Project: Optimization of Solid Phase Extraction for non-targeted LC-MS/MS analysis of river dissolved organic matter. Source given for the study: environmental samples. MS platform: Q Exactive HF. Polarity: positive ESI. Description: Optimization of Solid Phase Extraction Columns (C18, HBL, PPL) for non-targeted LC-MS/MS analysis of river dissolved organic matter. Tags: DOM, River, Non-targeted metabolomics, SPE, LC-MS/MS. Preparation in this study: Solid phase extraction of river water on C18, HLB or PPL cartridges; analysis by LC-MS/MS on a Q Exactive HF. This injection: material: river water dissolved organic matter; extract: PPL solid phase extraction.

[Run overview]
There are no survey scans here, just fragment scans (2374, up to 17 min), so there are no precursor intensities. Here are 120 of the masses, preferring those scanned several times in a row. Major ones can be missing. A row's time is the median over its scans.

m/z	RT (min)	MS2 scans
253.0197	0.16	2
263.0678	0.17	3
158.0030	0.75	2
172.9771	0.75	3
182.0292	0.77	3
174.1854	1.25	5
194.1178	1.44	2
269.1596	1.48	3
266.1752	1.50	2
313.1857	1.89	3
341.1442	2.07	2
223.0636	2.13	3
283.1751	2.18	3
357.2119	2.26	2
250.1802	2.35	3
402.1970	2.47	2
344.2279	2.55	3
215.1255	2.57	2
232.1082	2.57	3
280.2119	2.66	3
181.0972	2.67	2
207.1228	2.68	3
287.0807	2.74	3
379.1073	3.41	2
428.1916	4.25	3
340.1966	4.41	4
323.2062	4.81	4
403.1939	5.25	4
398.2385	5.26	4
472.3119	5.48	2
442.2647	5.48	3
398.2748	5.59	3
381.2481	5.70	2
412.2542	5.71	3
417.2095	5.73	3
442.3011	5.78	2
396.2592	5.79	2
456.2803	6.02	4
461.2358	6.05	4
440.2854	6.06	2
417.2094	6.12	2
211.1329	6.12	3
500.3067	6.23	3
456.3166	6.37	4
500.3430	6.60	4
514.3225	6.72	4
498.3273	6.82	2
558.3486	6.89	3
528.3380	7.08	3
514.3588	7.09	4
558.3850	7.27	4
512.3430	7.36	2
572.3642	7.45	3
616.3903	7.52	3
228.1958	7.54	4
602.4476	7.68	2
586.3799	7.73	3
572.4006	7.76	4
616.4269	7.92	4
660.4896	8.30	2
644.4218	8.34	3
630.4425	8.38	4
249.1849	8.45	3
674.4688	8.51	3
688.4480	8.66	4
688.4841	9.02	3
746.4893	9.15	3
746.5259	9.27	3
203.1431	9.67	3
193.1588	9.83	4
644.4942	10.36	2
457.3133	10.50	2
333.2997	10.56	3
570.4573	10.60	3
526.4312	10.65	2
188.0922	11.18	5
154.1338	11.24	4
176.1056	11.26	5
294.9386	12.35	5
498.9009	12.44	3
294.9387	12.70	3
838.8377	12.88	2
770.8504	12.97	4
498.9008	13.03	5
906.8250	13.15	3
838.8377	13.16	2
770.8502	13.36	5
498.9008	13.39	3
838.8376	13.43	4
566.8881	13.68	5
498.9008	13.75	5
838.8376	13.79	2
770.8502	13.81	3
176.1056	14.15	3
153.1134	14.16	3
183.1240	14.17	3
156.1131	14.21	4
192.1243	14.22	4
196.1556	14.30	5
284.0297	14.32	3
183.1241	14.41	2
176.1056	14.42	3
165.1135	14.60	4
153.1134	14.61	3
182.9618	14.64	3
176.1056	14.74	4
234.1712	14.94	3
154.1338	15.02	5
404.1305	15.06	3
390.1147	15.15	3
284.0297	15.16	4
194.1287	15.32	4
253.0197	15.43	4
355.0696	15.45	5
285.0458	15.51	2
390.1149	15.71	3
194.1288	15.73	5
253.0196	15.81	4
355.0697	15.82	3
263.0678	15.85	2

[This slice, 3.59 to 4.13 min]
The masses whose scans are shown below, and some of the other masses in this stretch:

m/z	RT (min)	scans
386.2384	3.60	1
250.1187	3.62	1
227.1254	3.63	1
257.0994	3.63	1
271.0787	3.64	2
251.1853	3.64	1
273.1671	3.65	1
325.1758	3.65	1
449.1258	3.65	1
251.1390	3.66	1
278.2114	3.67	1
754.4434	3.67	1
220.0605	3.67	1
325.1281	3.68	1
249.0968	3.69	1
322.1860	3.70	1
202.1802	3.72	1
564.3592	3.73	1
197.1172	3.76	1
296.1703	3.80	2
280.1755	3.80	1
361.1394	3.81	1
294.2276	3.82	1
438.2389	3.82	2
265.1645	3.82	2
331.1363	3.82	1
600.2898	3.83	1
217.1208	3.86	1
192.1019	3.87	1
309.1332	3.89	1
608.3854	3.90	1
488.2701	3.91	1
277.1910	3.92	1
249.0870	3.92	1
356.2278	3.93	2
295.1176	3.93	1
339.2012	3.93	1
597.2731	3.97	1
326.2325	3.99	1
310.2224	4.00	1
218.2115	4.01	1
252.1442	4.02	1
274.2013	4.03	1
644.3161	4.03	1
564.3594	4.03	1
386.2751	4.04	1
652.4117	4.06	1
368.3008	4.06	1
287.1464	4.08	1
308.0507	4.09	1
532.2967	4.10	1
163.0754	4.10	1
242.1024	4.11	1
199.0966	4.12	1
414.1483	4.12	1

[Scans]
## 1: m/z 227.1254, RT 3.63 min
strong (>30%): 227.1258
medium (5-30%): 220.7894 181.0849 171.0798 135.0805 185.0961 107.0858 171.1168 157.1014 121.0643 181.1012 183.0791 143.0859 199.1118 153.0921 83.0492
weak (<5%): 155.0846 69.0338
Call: The ion is C10H20NaO4+. This ion alone may not settle the call.

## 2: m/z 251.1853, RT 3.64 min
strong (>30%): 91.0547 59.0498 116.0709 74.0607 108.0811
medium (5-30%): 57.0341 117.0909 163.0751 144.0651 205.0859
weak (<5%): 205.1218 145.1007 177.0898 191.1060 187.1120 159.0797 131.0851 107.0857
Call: [M+H]+ of C12H26O5; a weak lead is Tetrapropylene glycol, CC(O)COC(C)COC(C)COC(C)CO or something close to it. (p = 0.50).
Annotated peaks: 57.0341 = C3H5O+; 59.0498 = C3H7O+; 91.0547 = C7H7+; 117.0909 = C6H13O2+
Candidates for C12H26O5 [M+H]+, with the chance of each: Tetrapropylene glycol, CC(O)COC(C)COC(C)COC(C)CO (0.39); other (0.61)

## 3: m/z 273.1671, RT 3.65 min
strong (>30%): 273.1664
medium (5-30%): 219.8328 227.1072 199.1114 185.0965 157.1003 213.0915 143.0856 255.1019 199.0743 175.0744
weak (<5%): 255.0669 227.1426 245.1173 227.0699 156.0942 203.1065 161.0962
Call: Appears at about the same time as scan 2, and the two masses fit one molecule, C12H26O5, as [M+H]+ there and [M+Na]+ here. That would make the ion C12H26NaO5+.

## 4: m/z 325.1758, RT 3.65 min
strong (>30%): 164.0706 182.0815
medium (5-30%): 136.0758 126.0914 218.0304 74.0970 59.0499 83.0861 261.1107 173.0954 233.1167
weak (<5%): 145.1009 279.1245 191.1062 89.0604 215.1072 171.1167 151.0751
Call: Tentative composition C16H25N2O5+. This spectrum alone may not be enough to confirm it. (p = 0.72).
Annotated peaks: 59.0499 = C3H7O+; 74.0970 = C4H12N+; 83.0861 = C6H11+; 89.0604 = C4H9O2+; 126.0914 = C7H12NO+; 136.0758 = C8H10NO+; 145.1009 = C11H13+; 164.0706 = C9H10NO2+; 173.0954 = C12H13O+; 182.0815 = C9H12NO3+; 191.1062 = C12H15O2+; 215.1072 = C14H15O2+; 233.1167 = C14H17O3+ loss of C2H8N2O2

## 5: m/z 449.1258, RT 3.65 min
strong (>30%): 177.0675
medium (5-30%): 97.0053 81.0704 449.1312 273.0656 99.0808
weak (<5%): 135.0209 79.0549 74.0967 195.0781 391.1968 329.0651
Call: Tentatively CCC1(COP(C)(=O)OCC2(CC)COP(C)(=O)OC2)COP(C)(=O)OC1 (C15H31O9P3, [M+H]+). (p = 0.67).
Annotated peaks: 81.0704 = C6H9+; 97.0053 = CH6O3P+; 99.0808 = C6H11O+; 135.0209 = C4H8O3P+; 177.0675 = C7H14O3P+; 273.0656 = C8H19O6P2+; 449.1312 = C15H32O9P3+ precursor
Candidates for C15H31O9P3 [M+H]+, with the chance of each: CCC1(COP(C)(=O)OCC2(CC)COP(C)(=O)OC2)COP(C)(=O)OC1 (0.67); other (0.33)

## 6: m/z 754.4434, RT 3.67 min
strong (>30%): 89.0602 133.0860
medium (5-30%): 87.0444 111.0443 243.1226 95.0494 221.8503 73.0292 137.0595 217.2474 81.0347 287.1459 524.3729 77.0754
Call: Tentative composition C32H68NO18+. This ion alone may not settle the call. (p = 0.53).
Annotated peaks: 73.0292 = C3H5O2+; 87.0444 = C4H7O2+; 89.0602 = C4H9O2+; 95.0494 = C6H7O+; 111.0443 = C6H7O2+; 133.0860 = C6H13O3+; 137.0595 = C8H9O2+; 243.1226 = C12H19O5+

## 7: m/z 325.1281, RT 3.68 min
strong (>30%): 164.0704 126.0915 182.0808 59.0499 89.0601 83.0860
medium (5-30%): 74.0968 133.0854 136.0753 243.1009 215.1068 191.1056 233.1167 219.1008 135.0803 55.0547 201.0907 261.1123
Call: Tentative composition C16H21O7+.

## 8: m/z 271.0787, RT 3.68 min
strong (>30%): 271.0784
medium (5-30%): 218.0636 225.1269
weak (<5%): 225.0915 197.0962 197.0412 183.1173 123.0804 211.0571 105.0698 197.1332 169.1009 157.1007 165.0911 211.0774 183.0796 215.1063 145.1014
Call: The ion is C10H16NaO7+. This ion alone may not settle the call.

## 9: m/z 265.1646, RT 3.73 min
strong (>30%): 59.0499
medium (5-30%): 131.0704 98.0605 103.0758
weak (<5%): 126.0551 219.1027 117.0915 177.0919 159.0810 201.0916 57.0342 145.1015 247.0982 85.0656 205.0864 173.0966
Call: Likely formula C12H24O6 ([M+H]+, ion C12H25O6+). (p = 0.91).
Annotated peaks: 59.0499 = C3H7O+; 103.0758 = C5H11O2+; 131.0704 = C6H11O3+

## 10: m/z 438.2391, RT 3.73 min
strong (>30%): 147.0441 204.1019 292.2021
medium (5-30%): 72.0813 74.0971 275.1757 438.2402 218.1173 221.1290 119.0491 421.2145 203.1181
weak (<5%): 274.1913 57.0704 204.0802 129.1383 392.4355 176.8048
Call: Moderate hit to Dicoumaroyl Spermidine, c1(O)ccc(C=CC(=O)NCCCCNCCCNC(=O)C=Cc2ccc(O)cc2)cc1; C25H31N3O4 as [M+H]+. The formula is firmer than the structure.
Annotated peaks: 72.0813 = C4H10N+; 119.0491 = C8H7O+; 129.1383 = C7H17N2+; 147.0441 = C9H7O2+; 203.1181 = C12H15N2O+; 204.1019 = C12H14NO2+; 221.1290 = C12H17N2O2+; 274.1913 = C16H24N3O+; 275.1757 = C16H23N2O2+; 292.2021 = C16H26N3O2+; 438.2402 = C25H32N3O4+ precursor

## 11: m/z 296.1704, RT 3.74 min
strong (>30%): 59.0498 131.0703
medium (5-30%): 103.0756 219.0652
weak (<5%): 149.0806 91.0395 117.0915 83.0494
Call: Likely formula C12H22O7 ([M+NH4]+, ion C12H26NO7+). (p = 0.92).
Annotated peaks: 59.0498 = C3H7O+; 103.0756 = C5H11O2+; 131.0703 = C6H11O3+

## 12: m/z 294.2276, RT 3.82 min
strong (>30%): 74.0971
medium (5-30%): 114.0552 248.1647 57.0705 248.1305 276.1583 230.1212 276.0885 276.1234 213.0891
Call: Tentative composition C14H32NO5+. (p = 0.85).
Annotated peaks: 57.0705 = C4H9+; 74.0971 = C4H12N+; 114.0552 = C5H8NO2+

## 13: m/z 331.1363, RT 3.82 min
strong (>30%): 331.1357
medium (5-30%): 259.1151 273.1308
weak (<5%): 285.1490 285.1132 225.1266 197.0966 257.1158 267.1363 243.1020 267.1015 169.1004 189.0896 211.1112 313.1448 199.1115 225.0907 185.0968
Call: Reads as calcium adduct ion (CaC13H27N2O3S+). (p = 0.56)

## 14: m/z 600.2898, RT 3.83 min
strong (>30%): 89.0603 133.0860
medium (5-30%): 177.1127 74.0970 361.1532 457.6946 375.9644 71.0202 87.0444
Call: Tentatively O=S(=O)(O)OCCOCCOCCOCCOCCOCCOCCOCCOCCOCCOCCO (C22H46O15S, [M+NH4]+). This scan alone may not settle the call. (p = 0.61).
Annotated peaks: 87.0444 = C4H7O2+; 89.0603 = C4H9O2+; 133.0860 = C6H13O3+; 177.1127 = C8H17O4+; 361.1532 = C13H29O9S+
Candidates for C22H46O15S [M+NH4]+, with the chance of each: O=S(=O)(O)OCCOCCOCCOCCOCCOCCOCCOCCOCCOCCOCCO (0.61); other (0.39)

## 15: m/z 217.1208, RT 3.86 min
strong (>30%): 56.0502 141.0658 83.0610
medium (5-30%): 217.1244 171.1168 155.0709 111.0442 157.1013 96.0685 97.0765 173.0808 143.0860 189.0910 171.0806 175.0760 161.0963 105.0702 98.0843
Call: Mass differences fit C2H4 to 189.0910. By mass alone: 171.1168 C13H15+, 157.1013 C12H13+, 155.0709 C8H11O3+, 143.0860 C11H11+, 111.0442 C6H7O2+, 105.0702 C8H9+, 97.0765 C5H9N2+. No confident formula. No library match.

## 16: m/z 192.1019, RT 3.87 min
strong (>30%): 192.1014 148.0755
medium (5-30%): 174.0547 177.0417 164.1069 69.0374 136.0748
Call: The ion is C11H14NO2+. This scan alone may not settle the call. (p = 0.95).
Annotated peaks: 148.0755 = C9H10NO+ loss of C2H4O; 164.1069 = C10H14NO+ loss of CO; 192.1014 = C11H14NO2+ precursor

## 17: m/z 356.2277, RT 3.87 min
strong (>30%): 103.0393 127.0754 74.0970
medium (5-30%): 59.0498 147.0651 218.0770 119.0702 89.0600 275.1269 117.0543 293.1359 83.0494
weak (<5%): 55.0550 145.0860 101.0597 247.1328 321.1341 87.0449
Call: The ion is C15H34NO8+. (p = 0.93).
Annotated peaks: 55.0550 = C4H7+; 59.0498 = C3H7O+; 83.0494 = C5H7O+; 89.0600 = C4H9O2+; 101.0597 = C5H9O2+; 103.0393 = C4H7O3+; 117.0543 = C5H9O3+; 119.0702 = C5H11O3+; 127.0754 = C7H11O2+; 145.0860 = C7H13O3+; 147.0651 = C6H11O4+

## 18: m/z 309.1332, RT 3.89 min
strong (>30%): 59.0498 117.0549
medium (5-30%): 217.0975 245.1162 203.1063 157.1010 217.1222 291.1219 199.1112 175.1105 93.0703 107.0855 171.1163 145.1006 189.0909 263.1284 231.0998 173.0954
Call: Likely formula C16H20O6 ([M+H]+, ion C16H21O6+). (p = 0.85).
Annotated peaks: 59.0498 = C3H7O+; 93.0703 = C7H9+; 107.0855 = C8H11+; 117.0549 = C5H9O3+; 145.1006 = C11H13+; 157.1010 = C12H13+; 171.1163 = C13H15+; 173.0954 = C12H13O+; 189.0909 = C12H13O2+; 199.1112 = C14H15O+; 203.1063 = C13H15O2+; 217.1222 = C14H17O2+ loss of C2H4O4; 263.1284 = C15H19O4+ loss of CH2O2

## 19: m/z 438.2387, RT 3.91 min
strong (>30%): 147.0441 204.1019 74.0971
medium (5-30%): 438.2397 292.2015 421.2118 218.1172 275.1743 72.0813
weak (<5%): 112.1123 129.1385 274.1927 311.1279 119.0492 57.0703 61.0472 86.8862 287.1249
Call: Tentatively Dicoumaroyl Spermidine, O=C(C=Cc1ccc(O)cc1)NCCCCNCCCNC(=O)C=Cc1ccc(O)cc1 (C25H31N3O4, [M+H]+). (p = 0.51).
Annotated peaks: 72.0813 = C4H10N+; 74.0971 = C4H12N+; 147.0441 = C9H7O2+; 204.1019 = C12H14NO2+; 218.1172 = C13H16NO2+; 292.2015 = C16H26N3O2+; 421.2118 = C25H29N2O4+ loss of NH3; 438.2397 = C25H32N3O4+ precursor
Candidates for C25H31N3O4 [M+H]+, with the chance of each: Dicoumaroyl Spermidine, O=C(C=Cc1ccc(O)cc1)NCCCCNCCCNC(=O)C=Cc1ccc(O)cc1 (0.51); O=C1CC(c2ccc(O)cc2)NCCCN(C(=O)C=Cc2ccc(O)cc2)CCCCN1 (0.09); O=C1CC(c2ccc(O)cc2)NCCCCN(C(=O)C=Cc2ccc(O)cc2)CCCN1 (in silico) (0.03); other (0.37)

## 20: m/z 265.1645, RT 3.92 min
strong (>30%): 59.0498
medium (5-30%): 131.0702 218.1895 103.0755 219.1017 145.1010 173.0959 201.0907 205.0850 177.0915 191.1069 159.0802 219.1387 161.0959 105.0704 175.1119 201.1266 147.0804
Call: Likely formula C12H24O6 ([M+H]+, ion C12H25O6+). (p = 0.96).
Annotated peaks: 59.0498 = C3H7O+; 103.0755 = C5H11O2+; 105.0704 = C8H9+; 131.0702 = C6H11O3+; 145.1010 = C11H13+; 147.0804 = C10H11O+; 161.0959 = C11H13O+; 175.1119 = C12H15O+; 177.0915 = C11H13O2+

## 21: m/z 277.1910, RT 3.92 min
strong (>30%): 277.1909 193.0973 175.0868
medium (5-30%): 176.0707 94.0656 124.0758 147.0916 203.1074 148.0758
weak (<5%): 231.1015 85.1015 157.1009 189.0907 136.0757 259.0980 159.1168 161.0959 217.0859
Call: Likely formula C16H24N2O2 ([M+H]+, ion C16H25N2O2+). (p = 0.76).
Annotated peaks: 85.1015 = C6H13+; 94.0656 = C6H8N+; 124.0758 = C7H10NO+; 136.0757 = C8H10NO+; 147.0916 = C9H11N2+; 148.0758 = C9H10NO+; 157.1009 = C12H13+; 159.1168 = C12H15+; 161.0959 = C11H13O+; 175.0868 = C10H11N2O+; 176.0707 = C10H10NO2+; 189.0907 = C12H13O2+ loss of C4H12N2; 193.0973 = C10H13N2O2+ loss of C6H12; 203.1074 = C13H15O2+ loss of C3H10N2; 277.1909 = C16H25N2O2+ precursor

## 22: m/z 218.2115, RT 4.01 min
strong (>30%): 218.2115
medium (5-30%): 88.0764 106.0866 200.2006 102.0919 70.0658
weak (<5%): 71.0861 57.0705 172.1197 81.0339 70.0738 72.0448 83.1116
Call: Likely formula C12H27NO2 ([M+H]+, ion C12H28NO2+). (p = 0.88).
Annotated peaks: 57.0705 = C4H9+; 70.0658 = C4H8N+; 71.0861 = C5H11+; 72.0448 = C3H6NO+; 88.0764 = C4H10NO+; 102.0919 = C5H12NO+; 106.0866 = C4H12NO2+; 200.2006 = C12H26NO+ loss of H2O; 218.2115 = C12H28NO2+ precursor

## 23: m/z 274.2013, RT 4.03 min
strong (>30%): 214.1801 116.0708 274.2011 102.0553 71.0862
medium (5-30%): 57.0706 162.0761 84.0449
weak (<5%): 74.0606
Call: Likely formula C14H27NO4 ([M+H]+, ion C14H28NO4+). (p = 0.97).
Annotated peaks: 57.0706 = C4H9+; 71.0862 = C5H11+; 84.0449 = C4H6NO+; 102.0553 = C4H8NO2+; 116.0708 = C5H10NO2+; 162.0761 = C6H12NO4+; 214.1801 = C12H24NO2+ loss of C2H4O2; 274.2011 = C14H28NO4+ precursor
Candidates for C14H27NO4 [M+H]+, with the chance of each: 3-[2-carboxyethyl(octyl)amino]propanoic acid, CCCCCCCCN(CCC(=O)O)CCC(=O)O (0.36); 3-[2-carboxyethyl(2-ethylhexyl)amino]propanoic acid, CCCCC(CC)CN(CCC(=O)O)CCC(=O)O (0.18); other (0.46)

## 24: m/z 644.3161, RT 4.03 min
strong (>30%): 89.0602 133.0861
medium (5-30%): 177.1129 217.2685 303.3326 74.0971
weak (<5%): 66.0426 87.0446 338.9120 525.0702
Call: Tentatively O=S(=O)(O)OCCOCCOCCOCCOCCOCCOCCOCCOCCOCCOCCOCCO (C24H50O16S, [M+NH4]+). This scan alone may not settle the call. (p = 0.58).
Annotated peaks: 87.0446 = C4H7O2+; 89.0602 = C4H9O2+; 133.0861 = C6H13O3+; 177.1129 = C8H17O4+
Candidates for C24H50O16S [M+NH4]+, with the chance of each: O=S(=O)(O)OCCOCCOCCOCCOCCOCCOCCOCCOCCOCCOCCOCCO (0.58); other (0.42)

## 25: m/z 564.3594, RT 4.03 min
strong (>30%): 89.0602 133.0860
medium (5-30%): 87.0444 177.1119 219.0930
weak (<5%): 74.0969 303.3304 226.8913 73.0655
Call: dodecaethylene glycol, OCCOCCOCCOCCOCCOCCOCCOCCOCCOCCOCCOCCO; C24H50O13, [M+NH4]+. No standard was run. (p = 0.95).
Annotated peaks: 87.0444 = C4H7O2+; 89.0602 = C4H9O2+; 133.0860 = C6H13O3+; 177.1119 = C8H17O4+
Candidates for C24H50O13 [M+NH4]+, with the chance of each: dodecaethylene glycol, OCCOCCOCCOCCOCCOCCOCCOCCOCCOCCOCCOCCO (0.95); other (0.05)

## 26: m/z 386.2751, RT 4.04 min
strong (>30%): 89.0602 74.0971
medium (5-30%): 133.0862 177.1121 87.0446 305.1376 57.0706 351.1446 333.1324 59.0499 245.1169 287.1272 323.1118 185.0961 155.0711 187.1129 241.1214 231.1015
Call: Tentative composition C17H40NO8+. (p = 0.53).
Annotated peaks: 57.0706 = C4H9+; 59.0499 = C3H7O+; 87.0446 = C4H7O2+; 89.0602 = C4H9O2+; 133.0862 = C6H13O3+; 155.0711 = C8H11O3+; 177.1121 = C8H17O4+; 185.0961 = C13H13O+; 187.1129 = C13H15O+

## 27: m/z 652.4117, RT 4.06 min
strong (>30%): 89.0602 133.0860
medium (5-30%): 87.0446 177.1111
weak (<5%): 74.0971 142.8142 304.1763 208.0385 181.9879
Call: [M+NH4]+ of C28H58O15, probably HO-PEG14-OH, OCCOCCOCCOCCOCCOCCOCCOCCOCCOCCOCCOCCOCCOCCO. (p = 0.85).
Annotated peaks: 87.0446 = C4H7O2+; 89.0602 = C4H9O2+; 133.0860 = C6H13O3+
Candidates for C28H58O15 [M+NH4]+, with the chance of each: HO-PEG14-OH, OCCOCCOCCOCCOCCOCCOCCOCCOCCOCCOCCOCCOCCOCCO (0.85); other (0.15)

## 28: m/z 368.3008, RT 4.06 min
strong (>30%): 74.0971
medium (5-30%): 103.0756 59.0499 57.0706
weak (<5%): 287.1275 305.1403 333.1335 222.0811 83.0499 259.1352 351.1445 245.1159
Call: Tentative composition C18H42NO6+. This spectrum alone may not be enough to confirm it. (p = 0.61).
Annotated peaks: 57.0706 = C4H9+; 59.0499 = C3H7O+; 103.0756 = C5H11O2+

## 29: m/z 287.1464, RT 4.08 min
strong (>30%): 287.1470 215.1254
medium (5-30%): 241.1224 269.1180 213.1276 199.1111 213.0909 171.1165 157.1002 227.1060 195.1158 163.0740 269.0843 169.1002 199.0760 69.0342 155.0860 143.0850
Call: The ion is C12H24NaO6+. This scan alone may not settle the call.

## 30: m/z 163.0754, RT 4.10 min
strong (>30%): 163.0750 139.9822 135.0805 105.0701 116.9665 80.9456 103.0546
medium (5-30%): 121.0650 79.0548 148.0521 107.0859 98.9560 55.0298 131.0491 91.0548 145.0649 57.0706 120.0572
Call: The ion is C10H11O2+. Possibly formed in the source. (p = 1.00).
Annotated peaks: 79.0548 = C6H7+ loss of C4H4O2; 91.0548 = C7H7+ loss of C3H4O2; 103.0546 = C8H7+ loss of C2H4O2; 105.0701 = C8H9+ loss of C2H2O2; 107.0859 = C8H11+ loss of C2O2; 121.0650 = C8H9O+ loss of C2H2O; 131.0491 = C9H7O+ loss of CH4O; 135.0805 = C9H11O+ loss of CO; 145.0649 = C10H9O+ loss of H2O; 148.0521 = C9H8O2+•; 163.0750 = C10H11O2+ precursor

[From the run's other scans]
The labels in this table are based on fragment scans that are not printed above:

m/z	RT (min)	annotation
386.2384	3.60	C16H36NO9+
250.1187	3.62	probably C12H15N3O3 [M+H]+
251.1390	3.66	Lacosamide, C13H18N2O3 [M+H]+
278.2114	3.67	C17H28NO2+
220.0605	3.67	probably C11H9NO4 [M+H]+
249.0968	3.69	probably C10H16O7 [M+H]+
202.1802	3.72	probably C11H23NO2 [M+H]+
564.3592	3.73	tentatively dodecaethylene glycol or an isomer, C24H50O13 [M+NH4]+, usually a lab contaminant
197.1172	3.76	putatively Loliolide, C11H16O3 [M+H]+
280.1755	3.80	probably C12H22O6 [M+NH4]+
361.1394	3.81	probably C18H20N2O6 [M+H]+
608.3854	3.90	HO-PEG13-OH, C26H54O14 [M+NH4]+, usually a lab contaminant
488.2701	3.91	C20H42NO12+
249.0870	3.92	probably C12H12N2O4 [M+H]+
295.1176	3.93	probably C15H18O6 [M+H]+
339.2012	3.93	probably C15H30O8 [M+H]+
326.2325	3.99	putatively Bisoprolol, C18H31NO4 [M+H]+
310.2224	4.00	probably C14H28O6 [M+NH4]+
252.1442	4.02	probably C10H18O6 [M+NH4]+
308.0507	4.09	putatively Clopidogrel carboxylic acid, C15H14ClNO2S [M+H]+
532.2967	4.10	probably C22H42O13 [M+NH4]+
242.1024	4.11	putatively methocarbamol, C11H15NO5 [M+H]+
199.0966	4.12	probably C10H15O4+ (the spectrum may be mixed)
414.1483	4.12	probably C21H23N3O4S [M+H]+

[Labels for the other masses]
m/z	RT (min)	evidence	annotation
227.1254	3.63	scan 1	probably C10H20NaO4+
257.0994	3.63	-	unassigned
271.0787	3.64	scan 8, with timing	probably [M+Na]+ of the molecule that gives 249.0968 (C10H16O7)
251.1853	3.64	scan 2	tentatively Tetrapropylene glycol or an isomer, C12H26O5 [M+H]+, usually a lab contaminant
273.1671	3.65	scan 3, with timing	probably [M+Na]+ of the molecule that gives 251.1853 (tentatively Tetrapropylene glycol or an isomer), usually a lab contaminant
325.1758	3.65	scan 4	tentatively C16H25N2O5+
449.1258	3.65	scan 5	tentatively CCC1(COP(C)(=O)OCC2(CC)COP(C)(=O)OC2)COP(C)(=O)OC1, C15H31O9P3 [M+H]+, usually a lab contaminant
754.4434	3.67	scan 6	tentatively C32H68NO18+
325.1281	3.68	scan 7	tentatively C16H21O7+
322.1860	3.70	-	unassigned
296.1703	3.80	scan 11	probably C12H22O7 [M+NH4]+
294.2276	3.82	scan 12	tentatively C14H32NO5+
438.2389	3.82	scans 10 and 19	tentatively Dicoumaroyl Spermidine or an isomer, C25H31N3O4 [M+H]+
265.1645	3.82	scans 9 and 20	probably C12H24O6 [M+H]+
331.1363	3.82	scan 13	probably a calcium adduct ion
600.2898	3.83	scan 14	tentatively O=S(=O)(O)OCCOCCOCCOCCOCCOCCOCCOCCOCCOCCOCCO, C22H46O15S [M+NH4]+, usually a lab contaminant
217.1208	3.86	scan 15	unassigned
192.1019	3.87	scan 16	probably C11H14NO2+
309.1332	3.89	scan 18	probably C16H20O6 [M+H]+
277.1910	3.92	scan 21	probably C16H24N2O2 [M+H]+
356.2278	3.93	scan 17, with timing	probably [M+NH4]+ of the molecule that gives 339.2012 (C15H30O8)
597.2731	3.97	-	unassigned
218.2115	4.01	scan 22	probably C12H27NO2 [M+H]+
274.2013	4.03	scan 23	probably C14H27NO4 [M+H]+
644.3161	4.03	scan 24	tentatively O=S(=O)(O)OCCOCCOCCOCCOCCOCCOCCOCCOCCOCCOCCOCCO, C24H50O16S [M+NH4]+, usually a lab contaminant
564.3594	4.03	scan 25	dodecaethylene glycol, C24H50O13 [M+NH4]+, usually a lab contaminant
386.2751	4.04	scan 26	tentatively C17H40NO8+
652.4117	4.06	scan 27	likely HO-PEG14-OH, C28H58O15 [M+NH4]+, usually a lab contaminant
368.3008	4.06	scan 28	tentatively C18H42NO6+
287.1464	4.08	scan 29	probably C12H24NaO6+
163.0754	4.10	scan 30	C10H11O2+

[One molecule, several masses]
- At 3.64 min, 2 masses probably come from one molecule, tentatively Tetrapropylene glycol or an isomer (C12H26O5), usually a lab contaminant: 251.1853 [M+H]+ and 273.1671 [M+Na]+.
- At 3.69 min, 2 masses probably come from one molecule, C10H16O7: 249.0968 [M+H]+ and 271.0787 [M+Na]+.
- At 3.93 min, 2 masses probably come from one molecule, C15H30O8: 339.2012 [M+H]+ and 356.2278 [M+NH4]+.